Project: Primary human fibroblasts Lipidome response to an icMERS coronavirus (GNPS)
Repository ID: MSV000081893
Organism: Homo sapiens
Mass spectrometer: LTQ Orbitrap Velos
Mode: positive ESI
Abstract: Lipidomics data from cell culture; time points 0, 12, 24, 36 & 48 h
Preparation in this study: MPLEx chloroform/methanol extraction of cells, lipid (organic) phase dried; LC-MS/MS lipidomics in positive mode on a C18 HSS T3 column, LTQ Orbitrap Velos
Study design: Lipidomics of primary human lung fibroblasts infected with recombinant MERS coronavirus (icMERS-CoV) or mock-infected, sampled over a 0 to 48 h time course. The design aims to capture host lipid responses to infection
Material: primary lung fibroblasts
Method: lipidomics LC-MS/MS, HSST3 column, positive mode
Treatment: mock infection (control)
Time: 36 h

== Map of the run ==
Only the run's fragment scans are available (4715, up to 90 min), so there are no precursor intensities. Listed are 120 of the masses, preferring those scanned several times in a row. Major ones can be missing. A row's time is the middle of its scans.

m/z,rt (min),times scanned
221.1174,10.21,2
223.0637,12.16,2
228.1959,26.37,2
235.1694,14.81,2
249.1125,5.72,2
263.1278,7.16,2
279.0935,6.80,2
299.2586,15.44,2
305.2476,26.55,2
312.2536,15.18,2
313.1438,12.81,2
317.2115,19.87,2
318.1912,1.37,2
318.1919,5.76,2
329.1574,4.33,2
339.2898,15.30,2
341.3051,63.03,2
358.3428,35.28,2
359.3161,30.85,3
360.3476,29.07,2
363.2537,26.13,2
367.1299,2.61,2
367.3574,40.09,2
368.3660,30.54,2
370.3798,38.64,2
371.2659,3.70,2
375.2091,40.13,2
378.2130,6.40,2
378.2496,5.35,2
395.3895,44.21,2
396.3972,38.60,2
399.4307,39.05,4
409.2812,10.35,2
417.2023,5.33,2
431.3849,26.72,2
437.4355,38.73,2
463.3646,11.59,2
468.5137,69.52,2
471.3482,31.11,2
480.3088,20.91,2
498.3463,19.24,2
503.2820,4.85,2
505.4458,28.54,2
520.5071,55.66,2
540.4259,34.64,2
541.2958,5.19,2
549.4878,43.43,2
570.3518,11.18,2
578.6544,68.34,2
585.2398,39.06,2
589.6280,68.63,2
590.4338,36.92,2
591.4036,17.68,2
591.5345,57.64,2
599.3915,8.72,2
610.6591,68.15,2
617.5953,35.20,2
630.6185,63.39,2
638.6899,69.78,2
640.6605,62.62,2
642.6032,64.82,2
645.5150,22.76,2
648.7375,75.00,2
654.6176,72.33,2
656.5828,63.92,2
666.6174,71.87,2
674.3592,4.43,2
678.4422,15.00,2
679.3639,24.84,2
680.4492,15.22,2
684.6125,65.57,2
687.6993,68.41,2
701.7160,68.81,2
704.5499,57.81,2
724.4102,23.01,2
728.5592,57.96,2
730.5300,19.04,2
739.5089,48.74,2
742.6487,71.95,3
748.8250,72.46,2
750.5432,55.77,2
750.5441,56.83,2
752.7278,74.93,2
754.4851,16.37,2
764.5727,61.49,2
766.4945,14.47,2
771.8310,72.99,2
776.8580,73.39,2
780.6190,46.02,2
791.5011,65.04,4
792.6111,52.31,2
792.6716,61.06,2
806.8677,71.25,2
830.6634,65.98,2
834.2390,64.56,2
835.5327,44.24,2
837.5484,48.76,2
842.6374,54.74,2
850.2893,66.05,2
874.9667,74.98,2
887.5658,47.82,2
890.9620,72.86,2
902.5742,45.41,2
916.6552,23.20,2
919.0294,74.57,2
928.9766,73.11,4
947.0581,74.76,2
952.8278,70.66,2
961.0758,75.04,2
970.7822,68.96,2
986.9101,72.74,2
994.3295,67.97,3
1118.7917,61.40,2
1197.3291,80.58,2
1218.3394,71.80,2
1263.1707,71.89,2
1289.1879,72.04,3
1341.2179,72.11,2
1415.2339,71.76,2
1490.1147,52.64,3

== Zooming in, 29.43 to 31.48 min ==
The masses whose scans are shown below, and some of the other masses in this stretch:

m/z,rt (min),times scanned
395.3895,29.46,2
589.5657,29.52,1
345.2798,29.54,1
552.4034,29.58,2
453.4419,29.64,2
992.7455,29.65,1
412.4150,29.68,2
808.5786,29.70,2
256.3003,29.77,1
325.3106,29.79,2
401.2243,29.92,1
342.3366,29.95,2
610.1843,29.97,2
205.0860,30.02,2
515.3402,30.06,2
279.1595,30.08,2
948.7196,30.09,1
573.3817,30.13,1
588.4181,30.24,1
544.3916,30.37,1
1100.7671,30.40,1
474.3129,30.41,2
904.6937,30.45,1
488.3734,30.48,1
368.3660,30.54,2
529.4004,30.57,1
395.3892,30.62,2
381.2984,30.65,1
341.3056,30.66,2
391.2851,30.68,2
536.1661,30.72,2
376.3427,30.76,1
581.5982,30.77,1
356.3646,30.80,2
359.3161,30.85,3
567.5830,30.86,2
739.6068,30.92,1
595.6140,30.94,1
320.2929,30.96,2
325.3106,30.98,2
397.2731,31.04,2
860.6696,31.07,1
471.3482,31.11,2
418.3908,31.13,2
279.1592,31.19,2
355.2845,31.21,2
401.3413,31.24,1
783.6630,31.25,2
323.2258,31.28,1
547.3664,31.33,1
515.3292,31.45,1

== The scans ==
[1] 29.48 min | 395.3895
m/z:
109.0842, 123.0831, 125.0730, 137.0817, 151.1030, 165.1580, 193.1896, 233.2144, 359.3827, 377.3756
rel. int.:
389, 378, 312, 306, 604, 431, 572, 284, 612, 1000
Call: The ion is C26H51O2+. A better scan would help confirm this. Much of the strong signal is not assigned to this ion.

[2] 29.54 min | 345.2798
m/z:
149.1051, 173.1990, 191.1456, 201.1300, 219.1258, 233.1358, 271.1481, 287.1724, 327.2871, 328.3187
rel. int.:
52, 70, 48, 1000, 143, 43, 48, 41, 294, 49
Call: Ion formula probably C23H37O2+. A better scan would help confirm this. Much of the strong signal is not assigned to this ion.

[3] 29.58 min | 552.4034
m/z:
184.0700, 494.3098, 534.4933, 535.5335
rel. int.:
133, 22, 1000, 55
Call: Ion formula probably C28H59NO7P+.

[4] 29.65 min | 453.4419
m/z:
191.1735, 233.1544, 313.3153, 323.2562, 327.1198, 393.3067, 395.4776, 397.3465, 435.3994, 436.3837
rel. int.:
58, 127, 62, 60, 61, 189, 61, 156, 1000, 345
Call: Ion formula probably C28H57N2O2+. A better scan would help confirm this. Much of the strong signal is not assigned to this ion.

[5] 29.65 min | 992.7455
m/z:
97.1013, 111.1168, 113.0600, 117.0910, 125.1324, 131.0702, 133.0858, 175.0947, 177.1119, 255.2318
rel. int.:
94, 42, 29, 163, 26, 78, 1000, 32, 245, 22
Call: Ion C50H106NO17+, likely [M+NH4]+ of C50H102O17; structure open.
Peak assignments:
97.1013 C7H13+
111.1168 C8H15+
117.0910 C6H13O2+
131.0702 C6H11O3+
133.0858 C6H13O3+
177.1119 C8H17O4+
Ranked candidates for C50H102O17 [M+NH4]+:
CCCCCCCCCCCCCCCCCCOCCOCCOCCOCCOCCOCCOCCOCCOCCOCCOCCOCCOCCOCCOCCOCCO 50%
CC(C)CCCCCCCCCCCCCCCOCCOCCOCCOCCOCCOCCOCCOCCOCCOCCOCCOCCOCCOCCOCCOCCO 5%
not listed 45%

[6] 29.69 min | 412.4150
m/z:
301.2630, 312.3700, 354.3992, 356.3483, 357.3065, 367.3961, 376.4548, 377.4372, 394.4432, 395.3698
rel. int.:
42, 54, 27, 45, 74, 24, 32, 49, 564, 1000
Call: Ion formula probably C26H54NO2+. Much of the strong signal is not assigned to this ion.

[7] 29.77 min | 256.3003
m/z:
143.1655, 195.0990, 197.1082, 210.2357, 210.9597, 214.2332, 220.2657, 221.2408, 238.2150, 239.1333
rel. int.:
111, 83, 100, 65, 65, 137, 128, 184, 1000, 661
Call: Ion formula probably C17H38N+.

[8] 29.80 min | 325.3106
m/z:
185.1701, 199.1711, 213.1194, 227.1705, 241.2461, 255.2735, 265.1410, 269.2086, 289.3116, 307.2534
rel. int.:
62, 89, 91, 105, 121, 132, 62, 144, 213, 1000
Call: The ion is C21H41O2+. A better scan would help confirm this. Much of the strong signal is not assigned to this ion.

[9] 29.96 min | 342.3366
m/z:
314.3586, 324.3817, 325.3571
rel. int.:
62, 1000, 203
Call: Ion formula probably C21H44NO2+. Much of the strong signal is not assigned to this ion.

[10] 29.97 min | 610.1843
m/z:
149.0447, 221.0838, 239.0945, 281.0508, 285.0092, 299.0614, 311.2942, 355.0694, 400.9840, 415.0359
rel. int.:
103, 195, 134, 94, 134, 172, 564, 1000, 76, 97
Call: Likely siloxane background ion.

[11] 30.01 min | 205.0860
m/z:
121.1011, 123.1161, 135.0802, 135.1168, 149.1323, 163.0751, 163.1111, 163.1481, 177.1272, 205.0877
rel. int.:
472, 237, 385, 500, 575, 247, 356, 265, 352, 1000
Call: The ion is C12H13O3+.

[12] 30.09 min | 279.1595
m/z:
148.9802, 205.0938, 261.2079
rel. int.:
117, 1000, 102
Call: The ion is C16H23O4+. A better scan would help confirm this. Much of the strong signal is not assigned to this ion.

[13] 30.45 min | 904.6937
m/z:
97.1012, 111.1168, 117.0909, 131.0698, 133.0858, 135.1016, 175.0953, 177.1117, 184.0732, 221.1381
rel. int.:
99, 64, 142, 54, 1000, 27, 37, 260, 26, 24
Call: [M+NH4]+ of C46H94O15; a weak lead is CCCCCCCCCCCCCCCCCCOCCOCCOCCOCCOCCOCCOCCOCCOCCOCCOCCOCCOCCOCCO or something close to it.
Peak assignments:
97.1012 C7H13+
111.1168 C8H15+
117.0909 C6H13O2+
131.0698 C6H11O3+
133.0858 C6H13O3+
177.1117 C8H17O4+
Ranked candidates for C46H94O15 [M+NH4]+:
CCCCCCCCCCCCCCCCCCOCCOCCOCCOCCOCCOCCOCCOCCOCCOCCOCCOCCOCCOCCO 46%
not listed 54%

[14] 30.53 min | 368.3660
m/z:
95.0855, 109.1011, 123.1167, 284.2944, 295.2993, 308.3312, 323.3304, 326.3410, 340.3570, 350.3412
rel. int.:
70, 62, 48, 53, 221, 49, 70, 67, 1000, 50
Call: By mass alone: 109.1011 C8H13+, 95.0855 C7H11+.

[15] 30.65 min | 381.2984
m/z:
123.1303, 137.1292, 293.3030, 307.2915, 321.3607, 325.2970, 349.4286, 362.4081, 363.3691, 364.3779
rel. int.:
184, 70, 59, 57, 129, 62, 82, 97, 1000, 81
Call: Ion formula probably C21H42NaO4+. A better scan would help confirm this.

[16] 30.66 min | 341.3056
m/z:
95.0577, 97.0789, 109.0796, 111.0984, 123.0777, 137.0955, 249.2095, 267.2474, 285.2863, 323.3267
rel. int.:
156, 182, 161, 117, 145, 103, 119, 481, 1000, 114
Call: Ion formula probably C21H41O3+. A better scan would help confirm this. Much of the strong signal is not assigned to this ion.

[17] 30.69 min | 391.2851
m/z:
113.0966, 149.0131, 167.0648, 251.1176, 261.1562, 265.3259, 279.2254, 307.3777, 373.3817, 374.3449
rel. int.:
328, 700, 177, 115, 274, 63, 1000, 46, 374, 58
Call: Ion formula probably C24H39O4+. Much of the strong signal is not assigned to this ion.

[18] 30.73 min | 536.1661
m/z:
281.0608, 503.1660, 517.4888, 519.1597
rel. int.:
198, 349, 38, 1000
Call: Likely siloxane background ion. A better scan would help confirm this.

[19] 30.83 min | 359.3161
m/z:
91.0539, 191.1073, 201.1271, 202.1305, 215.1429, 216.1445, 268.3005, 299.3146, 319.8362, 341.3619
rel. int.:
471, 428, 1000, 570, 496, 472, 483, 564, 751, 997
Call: The ion is C21H43O4+. A better scan would help confirm this.

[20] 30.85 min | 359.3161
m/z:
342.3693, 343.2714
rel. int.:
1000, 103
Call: The ion is C21H43O4+. A better scan would help confirm this. Much of the strong signal is not assigned to this ion.

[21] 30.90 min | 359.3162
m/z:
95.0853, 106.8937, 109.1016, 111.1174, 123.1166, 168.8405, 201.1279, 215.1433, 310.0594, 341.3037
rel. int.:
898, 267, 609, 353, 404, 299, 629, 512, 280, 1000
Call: Likely the lipid MG 18:0 (C21H42O4, [M+H]+).
Peak assignments:
95.0853 C7H11+
109.1016 C8H13+
111.1174 C8H15+
123.1166 C9H15+
341.3037 C21H41O3+ (loss of H2O)

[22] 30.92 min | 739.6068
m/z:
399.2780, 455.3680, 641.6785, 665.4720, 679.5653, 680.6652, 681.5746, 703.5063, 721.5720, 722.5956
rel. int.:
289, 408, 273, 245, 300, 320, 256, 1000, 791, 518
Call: The ion is C42H84NaO8+. This ion alone may not settle the call. Much of the strong signal is not assigned to this ion.

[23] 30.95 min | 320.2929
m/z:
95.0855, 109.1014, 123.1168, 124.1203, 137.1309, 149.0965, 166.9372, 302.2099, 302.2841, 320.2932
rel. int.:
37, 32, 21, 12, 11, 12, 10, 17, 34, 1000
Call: Ion formula probably C21H38NO+. A better scan would help confirm this.

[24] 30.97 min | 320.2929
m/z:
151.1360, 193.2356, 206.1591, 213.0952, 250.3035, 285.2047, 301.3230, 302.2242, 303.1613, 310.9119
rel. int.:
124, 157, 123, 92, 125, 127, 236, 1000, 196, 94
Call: Ion formula probably C21H38NO+. A better scan would help confirm this.

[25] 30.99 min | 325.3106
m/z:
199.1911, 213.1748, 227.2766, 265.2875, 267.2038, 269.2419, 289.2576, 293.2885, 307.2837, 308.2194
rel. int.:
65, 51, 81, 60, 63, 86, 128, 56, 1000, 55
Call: The ion is C21H41O2+. A better scan would help confirm this. Much of the strong signal is not assigned to this ion.

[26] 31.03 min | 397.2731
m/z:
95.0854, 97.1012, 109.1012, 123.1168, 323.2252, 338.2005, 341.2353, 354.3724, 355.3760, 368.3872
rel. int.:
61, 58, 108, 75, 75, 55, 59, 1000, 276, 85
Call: By mass alone: 123.1168 C9H15+, 109.1012 C8H13+, 97.1012 C7H13+, 95.0854 C7H11+.

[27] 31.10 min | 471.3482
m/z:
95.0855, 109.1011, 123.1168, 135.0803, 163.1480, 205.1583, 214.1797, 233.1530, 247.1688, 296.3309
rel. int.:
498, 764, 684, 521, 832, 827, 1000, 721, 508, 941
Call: The ion is C30H47O4+.
Peak assignments:
95.0855 C7H11+
109.1011 C8H13+
123.1168 C9H15+
135.0803 C9H11O+
163.1480 C12H19+
205.1583 C14H21O+
233.1530 C15H21O2+
247.1688 C16H23O2+

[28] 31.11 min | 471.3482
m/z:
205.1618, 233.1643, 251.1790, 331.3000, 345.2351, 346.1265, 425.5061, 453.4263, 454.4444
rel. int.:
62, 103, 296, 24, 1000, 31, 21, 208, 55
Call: The ion is C30H47O4+. A better scan would help confirm this. Much of the strong signal is not assigned to this ion.

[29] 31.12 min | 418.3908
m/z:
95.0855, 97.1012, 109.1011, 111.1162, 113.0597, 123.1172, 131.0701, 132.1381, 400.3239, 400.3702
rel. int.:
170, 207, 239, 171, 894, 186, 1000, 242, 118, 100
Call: By mass alone: 132.1381 C7H18NO+, 123.1172 C9H15+, 111.1162 C8H15+, 109.1011 C8H13+, 97.1012 C7H13+, 95.0855 C7H11+. Candidate ion formulas, none certain: C24H52NO4+, score 0.32.

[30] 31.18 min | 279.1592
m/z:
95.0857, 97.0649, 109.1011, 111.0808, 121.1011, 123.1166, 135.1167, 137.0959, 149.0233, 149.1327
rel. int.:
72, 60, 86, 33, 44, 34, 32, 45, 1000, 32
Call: Ion C16H23O4+, likely [M+H]+ of C16H22O4; structure open.
Peak assignments:
95.0857 C7H11+
97.0649 C6H9O+
109.1011 C8H13+
121.1011 C9H13+
137.0959 C9H13O+
149.0233 C8H5O3+
Ranked candidates for C16H22O4 [M+H]+:
Dibutyl phthalate, CCCCOC(=O)c1ccccc1C(=O)OCCCC 20%
Diisobutyl phthalate, CC(C)COC(=O)c1ccccc1C(=O)OCC(C)C 8%
MEHP, CCCCC(CC)COC(=O)c1ccccc1C(=O)O 6%
Octyl hydrogen phthalate, CCCCCCCCOC(=O)c1ccccc1C(=O)O 6%
not listed 60%

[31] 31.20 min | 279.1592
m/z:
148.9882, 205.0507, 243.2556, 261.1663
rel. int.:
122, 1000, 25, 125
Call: The ion is C16H23O4+. A better scan would help confirm this. Much of the strong signal is not assigned to this ion.

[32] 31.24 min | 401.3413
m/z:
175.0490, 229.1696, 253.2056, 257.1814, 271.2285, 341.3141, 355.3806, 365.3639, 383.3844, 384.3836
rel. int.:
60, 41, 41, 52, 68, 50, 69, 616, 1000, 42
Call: The ion is C27H45O2+. A better scan would help confirm this. Much of the strong signal is not assigned to this ion.

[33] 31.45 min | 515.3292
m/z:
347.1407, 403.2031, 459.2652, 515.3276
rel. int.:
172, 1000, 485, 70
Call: Ion C31H48O4P+, likely [M+H]+ of C31H47O4P; structure open.
Peak assignments:
347.1407 C19H24O4P+
403.2031 C23H32O4P+
459.2652 C27H40O4P+ (loss of C4H8)
515.3276 C31H48O4P+ precursor

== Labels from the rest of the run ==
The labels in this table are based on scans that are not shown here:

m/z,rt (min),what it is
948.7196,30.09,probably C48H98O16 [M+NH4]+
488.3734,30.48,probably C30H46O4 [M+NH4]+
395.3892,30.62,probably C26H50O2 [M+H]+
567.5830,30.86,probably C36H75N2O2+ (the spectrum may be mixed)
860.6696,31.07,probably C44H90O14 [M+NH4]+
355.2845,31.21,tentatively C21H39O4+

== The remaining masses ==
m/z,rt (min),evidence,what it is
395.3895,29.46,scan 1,probably C26H51O2+ (the spectrum may be mixed)
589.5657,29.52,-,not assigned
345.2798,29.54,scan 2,tentatively C23H37O2+ (the spectrum may be mixed)
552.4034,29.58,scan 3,tentatively C28H59NO7P+
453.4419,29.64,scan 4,tentatively C28H57N2O2+ (the spectrum may be mixed)
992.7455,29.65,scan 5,probably C50H102O17 [M+NH4]+
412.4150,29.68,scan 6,tentatively C26H54NO2+ (the spectrum may be mixed)
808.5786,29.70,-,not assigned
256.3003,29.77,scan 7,tentatively C17H38N+
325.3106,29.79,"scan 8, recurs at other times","probably C21H41O2+ (the spectrum may be mixed) (perhaps background, or a peak's tail)"
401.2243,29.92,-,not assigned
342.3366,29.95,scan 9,tentatively C21H44NO2+ (the spectrum may be mixed)
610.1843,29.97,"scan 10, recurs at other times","probably a siloxane background ion (perhaps background, or a peak's tail)"
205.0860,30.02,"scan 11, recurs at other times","probably C12H13O3+ (perhaps background, or a peak's tail)"
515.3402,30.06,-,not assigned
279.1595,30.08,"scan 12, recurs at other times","probably C16H23O4+ (the spectrum may be mixed) (perhaps background, or a peak's tail)"
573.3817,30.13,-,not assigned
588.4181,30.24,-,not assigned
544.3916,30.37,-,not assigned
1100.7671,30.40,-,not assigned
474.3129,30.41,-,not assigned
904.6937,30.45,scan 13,"tentatively CCCCCCCCCCCCCCCCCCOCCOCCOCCOCCOCCOCCOCCOCCOCCOCCOCCOCCOCCOCCO or an isomer, C46H94O15 [M+NH4]+, usually a lab contaminant"
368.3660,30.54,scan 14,not assigned
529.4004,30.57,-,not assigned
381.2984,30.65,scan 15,tentatively C21H42NaO4+
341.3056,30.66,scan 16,tentatively C21H41O3+ (the spectrum may be mixed)
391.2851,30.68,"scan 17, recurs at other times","tentatively C24H39O4+ (the spectrum may be mixed) (perhaps background, or a peak's tail)"
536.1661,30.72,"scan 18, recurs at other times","probably a siloxane background ion (perhaps background, or a peak's tail)"
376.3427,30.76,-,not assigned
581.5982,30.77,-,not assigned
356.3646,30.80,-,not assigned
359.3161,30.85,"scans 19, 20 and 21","likely MG 18:0, C21H42O4 [M+H]+"
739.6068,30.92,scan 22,probably C42H84NaO8+ (the spectrum may be mixed)
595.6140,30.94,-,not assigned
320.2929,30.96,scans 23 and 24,tentatively C21H38NO+
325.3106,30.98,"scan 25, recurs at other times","probably C21H41O2+ (the spectrum may be mixed) (perhaps background, or a peak's tail)"
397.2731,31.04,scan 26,not assigned
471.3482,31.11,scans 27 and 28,C30H47O4+
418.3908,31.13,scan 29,not assigned
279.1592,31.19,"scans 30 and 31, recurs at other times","probably C16H22O4 [M+H]+ (perhaps background, or a peak's tail)"
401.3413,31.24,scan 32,probably C27H45O2+ (the spectrum may be mixed)
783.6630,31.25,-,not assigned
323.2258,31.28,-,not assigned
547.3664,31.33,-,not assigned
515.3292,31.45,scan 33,probably C31H47O4P [M+H]+